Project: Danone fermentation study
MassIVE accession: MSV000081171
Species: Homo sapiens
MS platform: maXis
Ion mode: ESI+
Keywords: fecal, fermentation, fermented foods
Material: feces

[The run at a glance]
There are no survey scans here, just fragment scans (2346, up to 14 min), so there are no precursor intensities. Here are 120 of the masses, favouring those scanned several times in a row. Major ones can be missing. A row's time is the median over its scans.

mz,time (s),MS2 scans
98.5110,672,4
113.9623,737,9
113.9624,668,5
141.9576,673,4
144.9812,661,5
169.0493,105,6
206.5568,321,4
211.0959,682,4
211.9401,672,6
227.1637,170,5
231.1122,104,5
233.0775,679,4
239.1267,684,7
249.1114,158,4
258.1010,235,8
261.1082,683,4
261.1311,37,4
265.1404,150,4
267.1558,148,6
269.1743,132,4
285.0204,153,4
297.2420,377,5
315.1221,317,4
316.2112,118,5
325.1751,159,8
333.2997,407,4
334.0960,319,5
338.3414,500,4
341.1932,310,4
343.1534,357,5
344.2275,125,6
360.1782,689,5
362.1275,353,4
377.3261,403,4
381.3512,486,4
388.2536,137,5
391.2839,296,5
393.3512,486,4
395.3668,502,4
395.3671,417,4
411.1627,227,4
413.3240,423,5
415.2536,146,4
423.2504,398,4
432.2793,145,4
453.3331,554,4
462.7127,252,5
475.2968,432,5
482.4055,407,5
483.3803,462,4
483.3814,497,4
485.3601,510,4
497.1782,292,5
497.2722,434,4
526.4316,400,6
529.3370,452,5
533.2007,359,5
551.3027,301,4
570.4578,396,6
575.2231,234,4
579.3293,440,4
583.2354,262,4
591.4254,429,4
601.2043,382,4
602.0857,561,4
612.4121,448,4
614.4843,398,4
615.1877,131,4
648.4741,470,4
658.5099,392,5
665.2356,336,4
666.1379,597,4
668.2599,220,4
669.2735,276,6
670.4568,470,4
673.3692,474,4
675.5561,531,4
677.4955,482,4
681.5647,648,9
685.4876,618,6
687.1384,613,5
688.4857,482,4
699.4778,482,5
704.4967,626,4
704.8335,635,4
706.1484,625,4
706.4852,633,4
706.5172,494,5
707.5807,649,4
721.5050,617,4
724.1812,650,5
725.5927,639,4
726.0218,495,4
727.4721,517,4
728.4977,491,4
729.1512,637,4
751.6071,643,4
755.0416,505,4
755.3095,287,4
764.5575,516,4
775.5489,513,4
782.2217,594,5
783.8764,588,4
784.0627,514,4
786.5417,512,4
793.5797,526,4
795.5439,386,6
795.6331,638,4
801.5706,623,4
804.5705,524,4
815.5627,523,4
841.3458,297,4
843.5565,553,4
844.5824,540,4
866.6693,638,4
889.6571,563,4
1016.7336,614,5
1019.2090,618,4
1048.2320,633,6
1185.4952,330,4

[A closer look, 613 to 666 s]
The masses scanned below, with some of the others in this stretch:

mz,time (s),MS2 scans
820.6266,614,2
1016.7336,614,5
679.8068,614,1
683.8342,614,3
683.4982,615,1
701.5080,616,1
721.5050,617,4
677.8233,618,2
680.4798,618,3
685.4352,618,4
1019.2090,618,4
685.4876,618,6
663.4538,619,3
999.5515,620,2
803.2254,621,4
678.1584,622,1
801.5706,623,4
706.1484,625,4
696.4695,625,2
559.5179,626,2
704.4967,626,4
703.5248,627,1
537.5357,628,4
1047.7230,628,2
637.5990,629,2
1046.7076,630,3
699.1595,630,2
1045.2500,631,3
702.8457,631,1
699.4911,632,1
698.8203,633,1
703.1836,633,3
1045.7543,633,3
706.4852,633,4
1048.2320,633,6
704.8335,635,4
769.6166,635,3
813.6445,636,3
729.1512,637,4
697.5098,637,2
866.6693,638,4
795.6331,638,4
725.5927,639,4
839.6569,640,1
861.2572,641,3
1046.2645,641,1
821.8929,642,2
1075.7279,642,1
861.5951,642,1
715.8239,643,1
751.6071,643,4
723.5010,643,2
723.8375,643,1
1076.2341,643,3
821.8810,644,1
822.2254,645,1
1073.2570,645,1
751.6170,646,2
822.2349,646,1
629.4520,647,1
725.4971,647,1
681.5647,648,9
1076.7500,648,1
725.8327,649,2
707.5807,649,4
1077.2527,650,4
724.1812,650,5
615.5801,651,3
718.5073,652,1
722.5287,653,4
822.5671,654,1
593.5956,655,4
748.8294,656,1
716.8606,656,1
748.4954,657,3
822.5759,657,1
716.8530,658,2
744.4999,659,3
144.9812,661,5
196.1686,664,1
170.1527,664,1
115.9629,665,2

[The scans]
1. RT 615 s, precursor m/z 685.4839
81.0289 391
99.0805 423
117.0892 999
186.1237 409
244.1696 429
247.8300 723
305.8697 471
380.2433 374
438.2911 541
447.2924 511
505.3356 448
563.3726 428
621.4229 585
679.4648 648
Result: Small ions: 99.0805 C6H11O+. Formula: undetermined. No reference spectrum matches.

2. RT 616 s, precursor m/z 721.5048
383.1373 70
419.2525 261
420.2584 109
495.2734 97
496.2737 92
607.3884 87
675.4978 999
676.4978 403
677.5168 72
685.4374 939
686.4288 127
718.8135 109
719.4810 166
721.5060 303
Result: Precursor loses CH2O2 to 675.4978. Formula: undetermined. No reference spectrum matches.

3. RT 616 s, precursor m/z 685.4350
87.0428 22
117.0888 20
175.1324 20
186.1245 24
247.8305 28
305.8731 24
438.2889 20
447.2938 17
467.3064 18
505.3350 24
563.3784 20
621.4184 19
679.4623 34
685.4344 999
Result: Ion formula probably C42H63NaO4P+. This ion alone may not settle the call.

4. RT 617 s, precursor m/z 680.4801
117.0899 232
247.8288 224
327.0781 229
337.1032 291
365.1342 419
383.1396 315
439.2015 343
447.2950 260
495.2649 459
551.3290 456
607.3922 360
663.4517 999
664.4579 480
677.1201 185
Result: [M+NH4]+ of C42H63O4P, probably Tris(2,4-di-tert-butylphenyl)phosphate, CC(C)(C)c1ccc(OP(=O)(Oc2ccc(C(C)(C)C)cc2C(C)(C)C)Oc2ccc(C(C)(C)C)cc2C(C)(C)C)c(C(C)(C)C)c1. Likely class: Organic phosphoric acids and derivatives.
Peak formulas, by exact mass:
383.1396 = C22H24O4P+
439.2015 = C26H32O4P+
495.2649 = C30H40O4P+ (C12H27N lost)
551.3290 = C34H48O4P+ (C8H19N lost)
607.3922 = C38H56O4P+ (C4H11N lost)
663.4517 = C42H64O4P+ (NH3 lost)
Candidates for C42H63O4P [M+NH4]+, with the chance of each:
Tris(2,4-di-tert-butylphenyl)phosphate, CC(C)(C)c1ccc(OP(=O)(Oc2ccc(C(C)(C)C)cc2C(C)(C)C)Oc2ccc(C(C)(C)C)cc2C(C)(C)C)c(C(C)(C)C)c1, p=79%
other, p=21%

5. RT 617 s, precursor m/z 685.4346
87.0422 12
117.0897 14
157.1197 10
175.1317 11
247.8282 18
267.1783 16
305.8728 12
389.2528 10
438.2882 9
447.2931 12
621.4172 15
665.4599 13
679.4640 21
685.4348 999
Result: Appears at about the same time as scan 4, and together they fit one molecule, C42H63O4P, as [M+NH4]+ there and [M+Na]+ here. That would make the ion C42H63NaO4P+.

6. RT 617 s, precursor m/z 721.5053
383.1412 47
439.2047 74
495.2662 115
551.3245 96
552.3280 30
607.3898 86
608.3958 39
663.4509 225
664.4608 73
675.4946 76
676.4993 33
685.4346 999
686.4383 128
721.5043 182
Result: Ion formula probably C44H70N2O4P+. This ion alone may not settle the call. Much of the strong signal is not assigned to this ion.

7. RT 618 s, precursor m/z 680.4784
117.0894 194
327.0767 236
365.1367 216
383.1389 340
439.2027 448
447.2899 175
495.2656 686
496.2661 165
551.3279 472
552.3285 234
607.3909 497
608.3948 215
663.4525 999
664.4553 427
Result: [M+NH4]+ of C42H63O4P, probably Tris(2,4-di-tert-butylphenyl)phosphate, CC(C)(C)c1ccc(OP(=O)(Oc2ccc(C(C)(C)C)cc2C(C)(C)C)Oc2ccc(C(C)(C)C)cc2C(C)(C)C)c(C(C)(C)C)c1. Likely class: Organic phosphoric acids and derivatives.
Peak formulas, by exact mass:
327.0767 = C18H16O4P+
383.1389 = C22H24O4P+
439.2027 = C26H32O4P+
495.2656 = C30H40O4P+ (C12H27N lost)
551.3279 = C34H48O4P+ (C8H19N lost)
607.3909 = C38H56O4P+ (C4H11N lost)
663.4525 = C42H64O4P+ (NH3 lost)
Candidates for C42H63O4P [M+NH4]+, with the chance of each:
Tris(2,4-di-tert-butylphenyl)phosphate, CC(C)(C)c1ccc(OP(=O)(Oc2ccc(C(C)(C)C)cc2C(C)(C)C)Oc2ccc(C(C)(C)C)cc2C(C)(C)C)c(C(C)(C)C)c1, p=79%
other, p=21%

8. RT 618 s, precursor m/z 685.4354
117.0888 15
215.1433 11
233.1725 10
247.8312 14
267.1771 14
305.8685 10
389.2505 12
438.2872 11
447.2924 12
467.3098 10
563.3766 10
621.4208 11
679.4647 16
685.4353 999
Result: Appears at about the same time as scan 4, and together they fit one molecule, C42H63O4P, as [M+NH4]+ there and [M+Na]+ here. So this ion is probably C42H63NaO4P+.

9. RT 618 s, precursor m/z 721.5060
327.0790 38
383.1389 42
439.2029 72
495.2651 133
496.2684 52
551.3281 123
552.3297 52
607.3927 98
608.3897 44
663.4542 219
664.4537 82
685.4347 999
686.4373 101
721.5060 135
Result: Ion formula probably C44H70N2O4P+. This ion alone may not settle the call. Much of the strong signal is not assigned to this ion.

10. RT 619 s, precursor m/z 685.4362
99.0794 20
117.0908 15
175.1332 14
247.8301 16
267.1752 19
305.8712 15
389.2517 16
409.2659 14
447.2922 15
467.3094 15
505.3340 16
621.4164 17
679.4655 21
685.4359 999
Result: Comes out with scan 4, and together they fit one molecule, C42H63O4P, as [M+NH4]+ there and [M+Na]+ here. That would make the ion C42H63NaO4P+.

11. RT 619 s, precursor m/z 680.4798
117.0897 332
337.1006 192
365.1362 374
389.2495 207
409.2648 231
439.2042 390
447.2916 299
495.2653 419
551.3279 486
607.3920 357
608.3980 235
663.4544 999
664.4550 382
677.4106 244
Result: Ion formula probably C42H67NO4P+. Likely class: Organic phosphoric acids and derivatives.
Peak formulas, by exact mass:
439.2042 = C26H32O4P+
447.2916 = C26H42NO3P+•
495.2653 = C30H40O4P+ (C12H27N lost)
551.3279 = C34H48O4P+ (C8H19N lost)
607.3920 = C38H56O4P+ (C4H11N lost)
608.3980 = C38H57O4P+•
663.4544 = C42H64O4P+ (NH3 lost)

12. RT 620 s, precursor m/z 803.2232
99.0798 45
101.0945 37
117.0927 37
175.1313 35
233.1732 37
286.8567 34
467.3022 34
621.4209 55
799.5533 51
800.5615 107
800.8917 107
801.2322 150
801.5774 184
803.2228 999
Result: Formula: undetermined. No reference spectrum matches.

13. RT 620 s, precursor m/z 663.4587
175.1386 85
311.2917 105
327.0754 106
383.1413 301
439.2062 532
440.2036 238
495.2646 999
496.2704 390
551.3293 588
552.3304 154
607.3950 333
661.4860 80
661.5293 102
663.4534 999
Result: Elutes with scan 4, and together they fit one molecule, C42H63O4P, as [M+NH4]+ there and [M+H]+ here. [M+H]+ of C42H63O4P, probably Tris(2,4-di-tert-butylphenyl)phosphate, CC(C)(C)c1ccc(OP(=O)(Oc2ccc(C(C)(C)C)cc2C(C)(C)C)Oc2ccc(C(C)(C)C)cc2C(C)(C)C)c(C(C)(C)C)c1. Likely class: Organic phosphoric acids and derivatives.
Peak formulas, by exact mass:
383.1413 = C22H24O4P+
495.2646 = C30H40O4P+ (C12H24 lost)
551.3293 = C34H48O4P+ (C8H16 lost)
663.4534 = C42H64O4P+ precursor
Candidates for C42H63O4P [M+H]+, with the chance of each:
Tris(2,4-di-tert-butylphenyl)phosphate, CC(C)(C)c1ccc(OP(=O)(Oc2ccc(C(C)(C)C)cc2C(C)(C)C)Oc2ccc(C(C)(C)C)cc2C(C)(C)C)c(C(C)(C)C)c1, p=81%
other, p=19%

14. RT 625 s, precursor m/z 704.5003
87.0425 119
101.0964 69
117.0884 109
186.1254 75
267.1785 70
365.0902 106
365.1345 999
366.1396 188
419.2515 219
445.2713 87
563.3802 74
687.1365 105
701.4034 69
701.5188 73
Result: Small ions: 101.0964 C6H13O+. Tentative formulas, best first: C43H66N3O5+, score 0.23. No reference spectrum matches.

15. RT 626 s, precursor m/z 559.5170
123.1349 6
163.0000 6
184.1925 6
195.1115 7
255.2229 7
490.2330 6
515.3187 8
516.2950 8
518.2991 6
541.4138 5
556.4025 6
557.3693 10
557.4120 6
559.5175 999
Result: Composition C34H68N2NaO2+; not identified further. This ion alone may not settle the call.

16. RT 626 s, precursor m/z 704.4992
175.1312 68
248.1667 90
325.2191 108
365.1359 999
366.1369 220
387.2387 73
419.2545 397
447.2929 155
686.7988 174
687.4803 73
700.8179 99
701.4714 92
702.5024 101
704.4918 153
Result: Formula: undetermined. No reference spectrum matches.

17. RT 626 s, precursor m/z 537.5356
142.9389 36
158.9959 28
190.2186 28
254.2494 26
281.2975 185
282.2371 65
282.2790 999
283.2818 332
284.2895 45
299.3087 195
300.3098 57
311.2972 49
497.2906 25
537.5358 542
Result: Tentatively N-[2-(hexadecanoylamino)ethyl]hexadecanamide, CCCCCCCCCCCCCCCC(=O)NCCNC(=O)CCCCCCCCCCCCCCC or a related isomer (C34H68N2O2, [M+H]+). This scan alone may not settle the call.
Peak formulas, by exact mass:
282.2790 = C18H36NO+
537.5358 = C34H69N2O2+ precursor

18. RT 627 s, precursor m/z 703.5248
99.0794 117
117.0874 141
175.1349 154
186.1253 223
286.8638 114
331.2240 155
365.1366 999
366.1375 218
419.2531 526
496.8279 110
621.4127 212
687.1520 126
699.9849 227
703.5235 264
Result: Ion formula probably C44H72NaO5+. This ion alone may not settle the call.
Peak formulas, by exact mass:
99.0794 = C6H11O+
331.2240 = C19H32NaO3+
419.2531 = C26H36NaO3+
703.5235 = C44H72NaO5+ precursor

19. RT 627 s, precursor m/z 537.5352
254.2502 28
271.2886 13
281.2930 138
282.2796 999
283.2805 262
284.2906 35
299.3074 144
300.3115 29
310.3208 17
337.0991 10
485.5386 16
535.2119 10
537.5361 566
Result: Tentatively N-[2-(hexadecanoylamino)ethyl]hexadecanamide, CCCCCCCCCCCCCCCC(=O)NCCNC(=O)CCCCCCCCCCCCCCC or a related isomer (C34H68N2O2, [M+H]+). This scan alone may not settle the call.
Peak formulas, by exact mass:
282.2796 = C18H36NO+
537.5361 = C34H69N2O2+ precursor

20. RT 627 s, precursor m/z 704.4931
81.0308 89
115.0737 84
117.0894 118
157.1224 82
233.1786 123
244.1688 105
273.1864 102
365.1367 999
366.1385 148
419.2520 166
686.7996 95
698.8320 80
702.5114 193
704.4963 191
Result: Small ions: 157.1224 C9H17O2+. Formula: undetermined. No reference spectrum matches.

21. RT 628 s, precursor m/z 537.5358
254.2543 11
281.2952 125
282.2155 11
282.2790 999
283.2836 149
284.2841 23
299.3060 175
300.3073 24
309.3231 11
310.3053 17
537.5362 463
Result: Tentatively N-[2-(hexadecanoylamino)ethyl]hexadecanamide, CCCCCCCCCCCCCCCC(=O)NCCNC(=O)CCCCCCCCCCCCCCC or a related isomer (C34H68N2O2, [M+H]+). Likely class: Fatty Acyls.
Peak formulas, by exact mass:
281.2952 = C18H37N2+
282.2790 = C18H36NO+
299.3060 = C18H39N2O+
537.5362 = C34H69N2O2+ precursor

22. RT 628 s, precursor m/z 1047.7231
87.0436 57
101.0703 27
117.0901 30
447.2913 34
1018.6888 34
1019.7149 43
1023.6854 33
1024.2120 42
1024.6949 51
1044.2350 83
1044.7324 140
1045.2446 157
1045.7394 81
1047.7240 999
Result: Small ions: 101.0703 C4H9N2O+, 87.0436 C4H7O2+. Formula: undetermined. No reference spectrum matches.

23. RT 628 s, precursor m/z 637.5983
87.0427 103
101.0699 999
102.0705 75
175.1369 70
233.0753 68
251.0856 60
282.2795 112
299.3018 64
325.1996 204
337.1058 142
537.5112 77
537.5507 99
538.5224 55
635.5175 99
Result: Likely inorganic or metal-containing ion. This scan alone may not settle the call.

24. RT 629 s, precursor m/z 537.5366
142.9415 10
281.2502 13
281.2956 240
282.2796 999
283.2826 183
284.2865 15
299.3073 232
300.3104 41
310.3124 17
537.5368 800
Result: Tentatively N-[2-(hexadecanoylamino)ethyl]hexadecanamide, CCCCCCCCCCCCCCCC(=O)NCCNC(=O)CCCCCCCCCCCCCCC or a related isomer (C34H68N2O2, [M+H]+). This scan alone may not settle the call.
Peak formulas, by exact mass:
281.2956 = C18H37N2+
282.2796 = C18H36NO+
537.5368 = C34H69N2O2+ precursor

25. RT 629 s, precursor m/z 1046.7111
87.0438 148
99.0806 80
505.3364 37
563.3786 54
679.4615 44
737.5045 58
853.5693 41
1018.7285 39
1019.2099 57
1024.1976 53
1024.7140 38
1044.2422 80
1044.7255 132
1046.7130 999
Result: Small ions: 99.0806 C6H11O+, 87.0438 C4H7O2+. Formula: undetermined. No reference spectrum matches.

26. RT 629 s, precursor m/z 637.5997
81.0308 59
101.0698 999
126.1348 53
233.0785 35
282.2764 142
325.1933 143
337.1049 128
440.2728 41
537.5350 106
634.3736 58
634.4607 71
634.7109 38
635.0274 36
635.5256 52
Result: Likely inorganic or metal-containing ion. This scan alone may not settle the call.

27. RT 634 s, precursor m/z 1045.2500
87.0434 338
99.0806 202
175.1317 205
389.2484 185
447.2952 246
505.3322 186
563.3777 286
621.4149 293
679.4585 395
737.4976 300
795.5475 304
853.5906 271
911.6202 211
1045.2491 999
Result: Small ions: 99.0806 C6H11O+, 87.0434 C4H7O2+. Formula: undetermined. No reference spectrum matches.

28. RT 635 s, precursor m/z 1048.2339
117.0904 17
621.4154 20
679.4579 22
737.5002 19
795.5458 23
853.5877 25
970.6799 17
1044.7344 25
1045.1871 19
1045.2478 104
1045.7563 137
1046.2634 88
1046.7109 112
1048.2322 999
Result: Formula: undetermined. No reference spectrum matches.

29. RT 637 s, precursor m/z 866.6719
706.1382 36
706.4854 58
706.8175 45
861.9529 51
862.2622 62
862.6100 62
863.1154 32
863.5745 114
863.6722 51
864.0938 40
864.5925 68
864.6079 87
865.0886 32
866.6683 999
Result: Ion formula probably C48H93NNaO10+. This ion alone may not settle the call.

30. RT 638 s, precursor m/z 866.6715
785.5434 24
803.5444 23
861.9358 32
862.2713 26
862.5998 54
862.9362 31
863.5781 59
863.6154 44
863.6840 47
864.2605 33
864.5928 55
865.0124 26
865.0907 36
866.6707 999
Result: Ion formula probably C48H93NNaO10+. This ion alone may not settle the call.

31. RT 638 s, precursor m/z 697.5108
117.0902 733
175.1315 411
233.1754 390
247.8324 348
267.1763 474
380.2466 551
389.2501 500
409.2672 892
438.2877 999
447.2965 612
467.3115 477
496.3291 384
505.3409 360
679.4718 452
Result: Formula: undetermined. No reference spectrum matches.

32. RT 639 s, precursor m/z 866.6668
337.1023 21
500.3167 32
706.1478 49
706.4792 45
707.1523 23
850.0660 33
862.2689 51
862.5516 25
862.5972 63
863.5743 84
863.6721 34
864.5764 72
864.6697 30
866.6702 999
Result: Ion formula probably C48H93NNaO10+. This ion alone may not settle the call.

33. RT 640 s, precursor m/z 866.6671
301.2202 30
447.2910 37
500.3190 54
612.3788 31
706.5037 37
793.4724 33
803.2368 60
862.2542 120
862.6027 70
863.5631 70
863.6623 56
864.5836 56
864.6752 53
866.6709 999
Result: Ion formula probably C48H93NNaO10+. This ion alone may not settle the call.

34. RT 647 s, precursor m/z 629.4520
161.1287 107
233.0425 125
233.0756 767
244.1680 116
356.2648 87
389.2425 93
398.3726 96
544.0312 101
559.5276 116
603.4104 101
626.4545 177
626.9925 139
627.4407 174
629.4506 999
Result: Ion formula probably C37H61N2O6+. This scan alone may not settle the call.

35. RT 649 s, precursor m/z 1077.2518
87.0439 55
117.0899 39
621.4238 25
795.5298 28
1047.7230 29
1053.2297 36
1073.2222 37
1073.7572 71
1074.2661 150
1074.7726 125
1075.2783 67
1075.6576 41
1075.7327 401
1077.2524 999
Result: Small ions: 87.0439 C4H7O2+. Formula: undetermined. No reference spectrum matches.

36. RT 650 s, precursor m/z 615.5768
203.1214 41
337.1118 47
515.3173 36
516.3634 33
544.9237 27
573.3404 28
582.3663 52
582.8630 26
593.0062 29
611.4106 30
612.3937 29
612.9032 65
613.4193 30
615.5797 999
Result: Ion formula probably C38H76N2NaO2+. This ion alone may not settle the call.

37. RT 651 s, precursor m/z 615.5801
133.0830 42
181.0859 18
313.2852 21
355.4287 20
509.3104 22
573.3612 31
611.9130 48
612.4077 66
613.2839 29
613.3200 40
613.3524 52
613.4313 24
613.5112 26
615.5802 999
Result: Ion formula probably C38H76N2NaO2+. This ion alone may not settle the call.

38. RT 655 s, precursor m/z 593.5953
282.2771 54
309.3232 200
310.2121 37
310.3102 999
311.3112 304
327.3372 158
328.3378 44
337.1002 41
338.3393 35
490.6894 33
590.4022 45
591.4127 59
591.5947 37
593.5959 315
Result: Tentatively CCCCCCCCCCCCCCCCCC(=O)NCCNC(=O)CCCCCCCCCCCCCCCCC or a related isomer (C38H76N2O2, [M+H]+). This scan alone may not settle the call.
Peak formulas, by exact mass:
282.2771 = C18H36NO+
310.3102 = C20H40NO+
327.3372 = C20H43N2O+
593.5959 = C38H77N2O2+ precursor

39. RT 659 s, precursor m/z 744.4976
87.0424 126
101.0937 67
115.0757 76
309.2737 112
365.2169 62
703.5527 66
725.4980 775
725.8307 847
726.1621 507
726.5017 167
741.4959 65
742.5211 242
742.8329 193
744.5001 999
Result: Small ions: 115.0757 C6H11O2+. Formula: undetermined. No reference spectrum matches.

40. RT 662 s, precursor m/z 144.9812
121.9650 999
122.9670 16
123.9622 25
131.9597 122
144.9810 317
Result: Likely inorganic or metal-containing ion.

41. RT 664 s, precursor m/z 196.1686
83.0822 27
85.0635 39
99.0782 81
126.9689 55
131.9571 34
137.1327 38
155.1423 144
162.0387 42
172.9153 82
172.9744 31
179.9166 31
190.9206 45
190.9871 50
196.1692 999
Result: Composition C12H22NO+; not identified further. This scan alone may not settle the call.

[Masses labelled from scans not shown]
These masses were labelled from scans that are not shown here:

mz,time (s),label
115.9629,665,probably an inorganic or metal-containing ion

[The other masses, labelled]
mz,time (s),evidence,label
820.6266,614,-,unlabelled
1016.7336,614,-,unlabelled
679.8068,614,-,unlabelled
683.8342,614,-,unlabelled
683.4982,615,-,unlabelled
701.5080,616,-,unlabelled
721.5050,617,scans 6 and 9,tentatively C44H70N2O4P+ (the spectrum may be mixed)
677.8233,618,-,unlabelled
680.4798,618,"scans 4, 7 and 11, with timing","probably [M+NH4]+ of the molecule that gives 663.4538 (likely Tris(2,4-di-tert-butylphenyl)phosphate), usually a lab contaminant"
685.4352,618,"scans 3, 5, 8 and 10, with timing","probably [M+Na]+ of the molecule that gives 663.4538 (likely Tris(2,4-di-tert-butylphenyl)phosphate), usually a lab contaminant"
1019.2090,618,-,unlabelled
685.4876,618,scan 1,unlabelled
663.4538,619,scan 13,"likely Tris(2,4-di-tert-butylphenyl)phosphate, C42H63O4P [M+H]+, usually a lab contaminant"
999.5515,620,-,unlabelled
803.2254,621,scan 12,unlabelled
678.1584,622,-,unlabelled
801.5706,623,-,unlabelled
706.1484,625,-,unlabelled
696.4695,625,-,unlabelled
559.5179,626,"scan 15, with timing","probably [M+Na]+ of the molecule that gives 537.5357 (tentatively N-[2-(hexadecanoylamino)ethyl]hexadecanamide or an isomer), usually a lab contaminant"
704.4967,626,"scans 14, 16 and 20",unlabelled
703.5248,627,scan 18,tentatively C44H72NaO5+
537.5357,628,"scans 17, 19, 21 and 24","tentatively N-[2-(hexadecanoylamino)ethyl]hexadecanamide or an isomer, C34H68N2O2 [M+H]+, usually a lab contaminant"
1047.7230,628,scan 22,unlabelled
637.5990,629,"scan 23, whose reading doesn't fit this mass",unlabelled
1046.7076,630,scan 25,unlabelled
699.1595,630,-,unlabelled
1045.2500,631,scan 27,unlabelled
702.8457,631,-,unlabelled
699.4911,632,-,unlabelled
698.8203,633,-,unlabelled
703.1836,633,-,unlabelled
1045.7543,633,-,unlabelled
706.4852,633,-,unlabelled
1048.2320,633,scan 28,unlabelled
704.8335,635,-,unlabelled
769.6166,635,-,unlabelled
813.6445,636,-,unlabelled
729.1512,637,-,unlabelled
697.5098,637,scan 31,unlabelled
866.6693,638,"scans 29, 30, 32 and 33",tentatively C48H93NNaO10+
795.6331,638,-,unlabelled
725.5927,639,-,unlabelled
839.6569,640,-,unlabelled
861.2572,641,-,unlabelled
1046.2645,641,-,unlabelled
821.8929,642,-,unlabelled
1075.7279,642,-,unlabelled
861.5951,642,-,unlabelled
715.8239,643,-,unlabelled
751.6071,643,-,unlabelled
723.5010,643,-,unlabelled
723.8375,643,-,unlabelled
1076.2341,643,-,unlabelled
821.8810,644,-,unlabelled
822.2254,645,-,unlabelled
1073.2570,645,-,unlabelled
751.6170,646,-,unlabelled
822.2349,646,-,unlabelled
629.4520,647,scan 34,tentatively C37H61N2O6+
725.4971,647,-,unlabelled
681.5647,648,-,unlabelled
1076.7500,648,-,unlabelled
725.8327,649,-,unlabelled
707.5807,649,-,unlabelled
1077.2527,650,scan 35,unlabelled
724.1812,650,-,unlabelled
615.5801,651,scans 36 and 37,tentatively C38H76N2NaO2+
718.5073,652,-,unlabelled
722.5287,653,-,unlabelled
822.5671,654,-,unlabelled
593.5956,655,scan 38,"tentatively CCCCCCCCCCCCCCCCCC(=O)NCCNC(=O)CCCCCCCCCCCCCCCCC or an isomer, C38H76N2O2 [M+H]+, usually a lab contaminant"
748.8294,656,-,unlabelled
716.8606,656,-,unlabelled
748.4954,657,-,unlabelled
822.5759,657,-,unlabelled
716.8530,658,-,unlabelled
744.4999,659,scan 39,unlabelled
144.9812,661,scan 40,probably an inorganic or metal-containing ion
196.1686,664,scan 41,probably C12H22NO+
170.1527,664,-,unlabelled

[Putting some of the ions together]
- At 619 s, 3 masses probably come from one molecule, likely Tris(2,4-di-tert-butylphenyl)phosphate (C42H63O4P), usually a lab contaminant: 663.4538 [M+H]+, 685.4352 [M+Na]+ and 680.4798 [M+NH4]+.
- At 628 s, 2 masses probably come from one molecule, tentatively N-[2-(hexadecanoylamino)ethyl]hexadecanamide or an isomer (C34H68N2O2), usually a lab contaminant: 537.5357 [M+H]+ and 559.5179 [M+Na]+.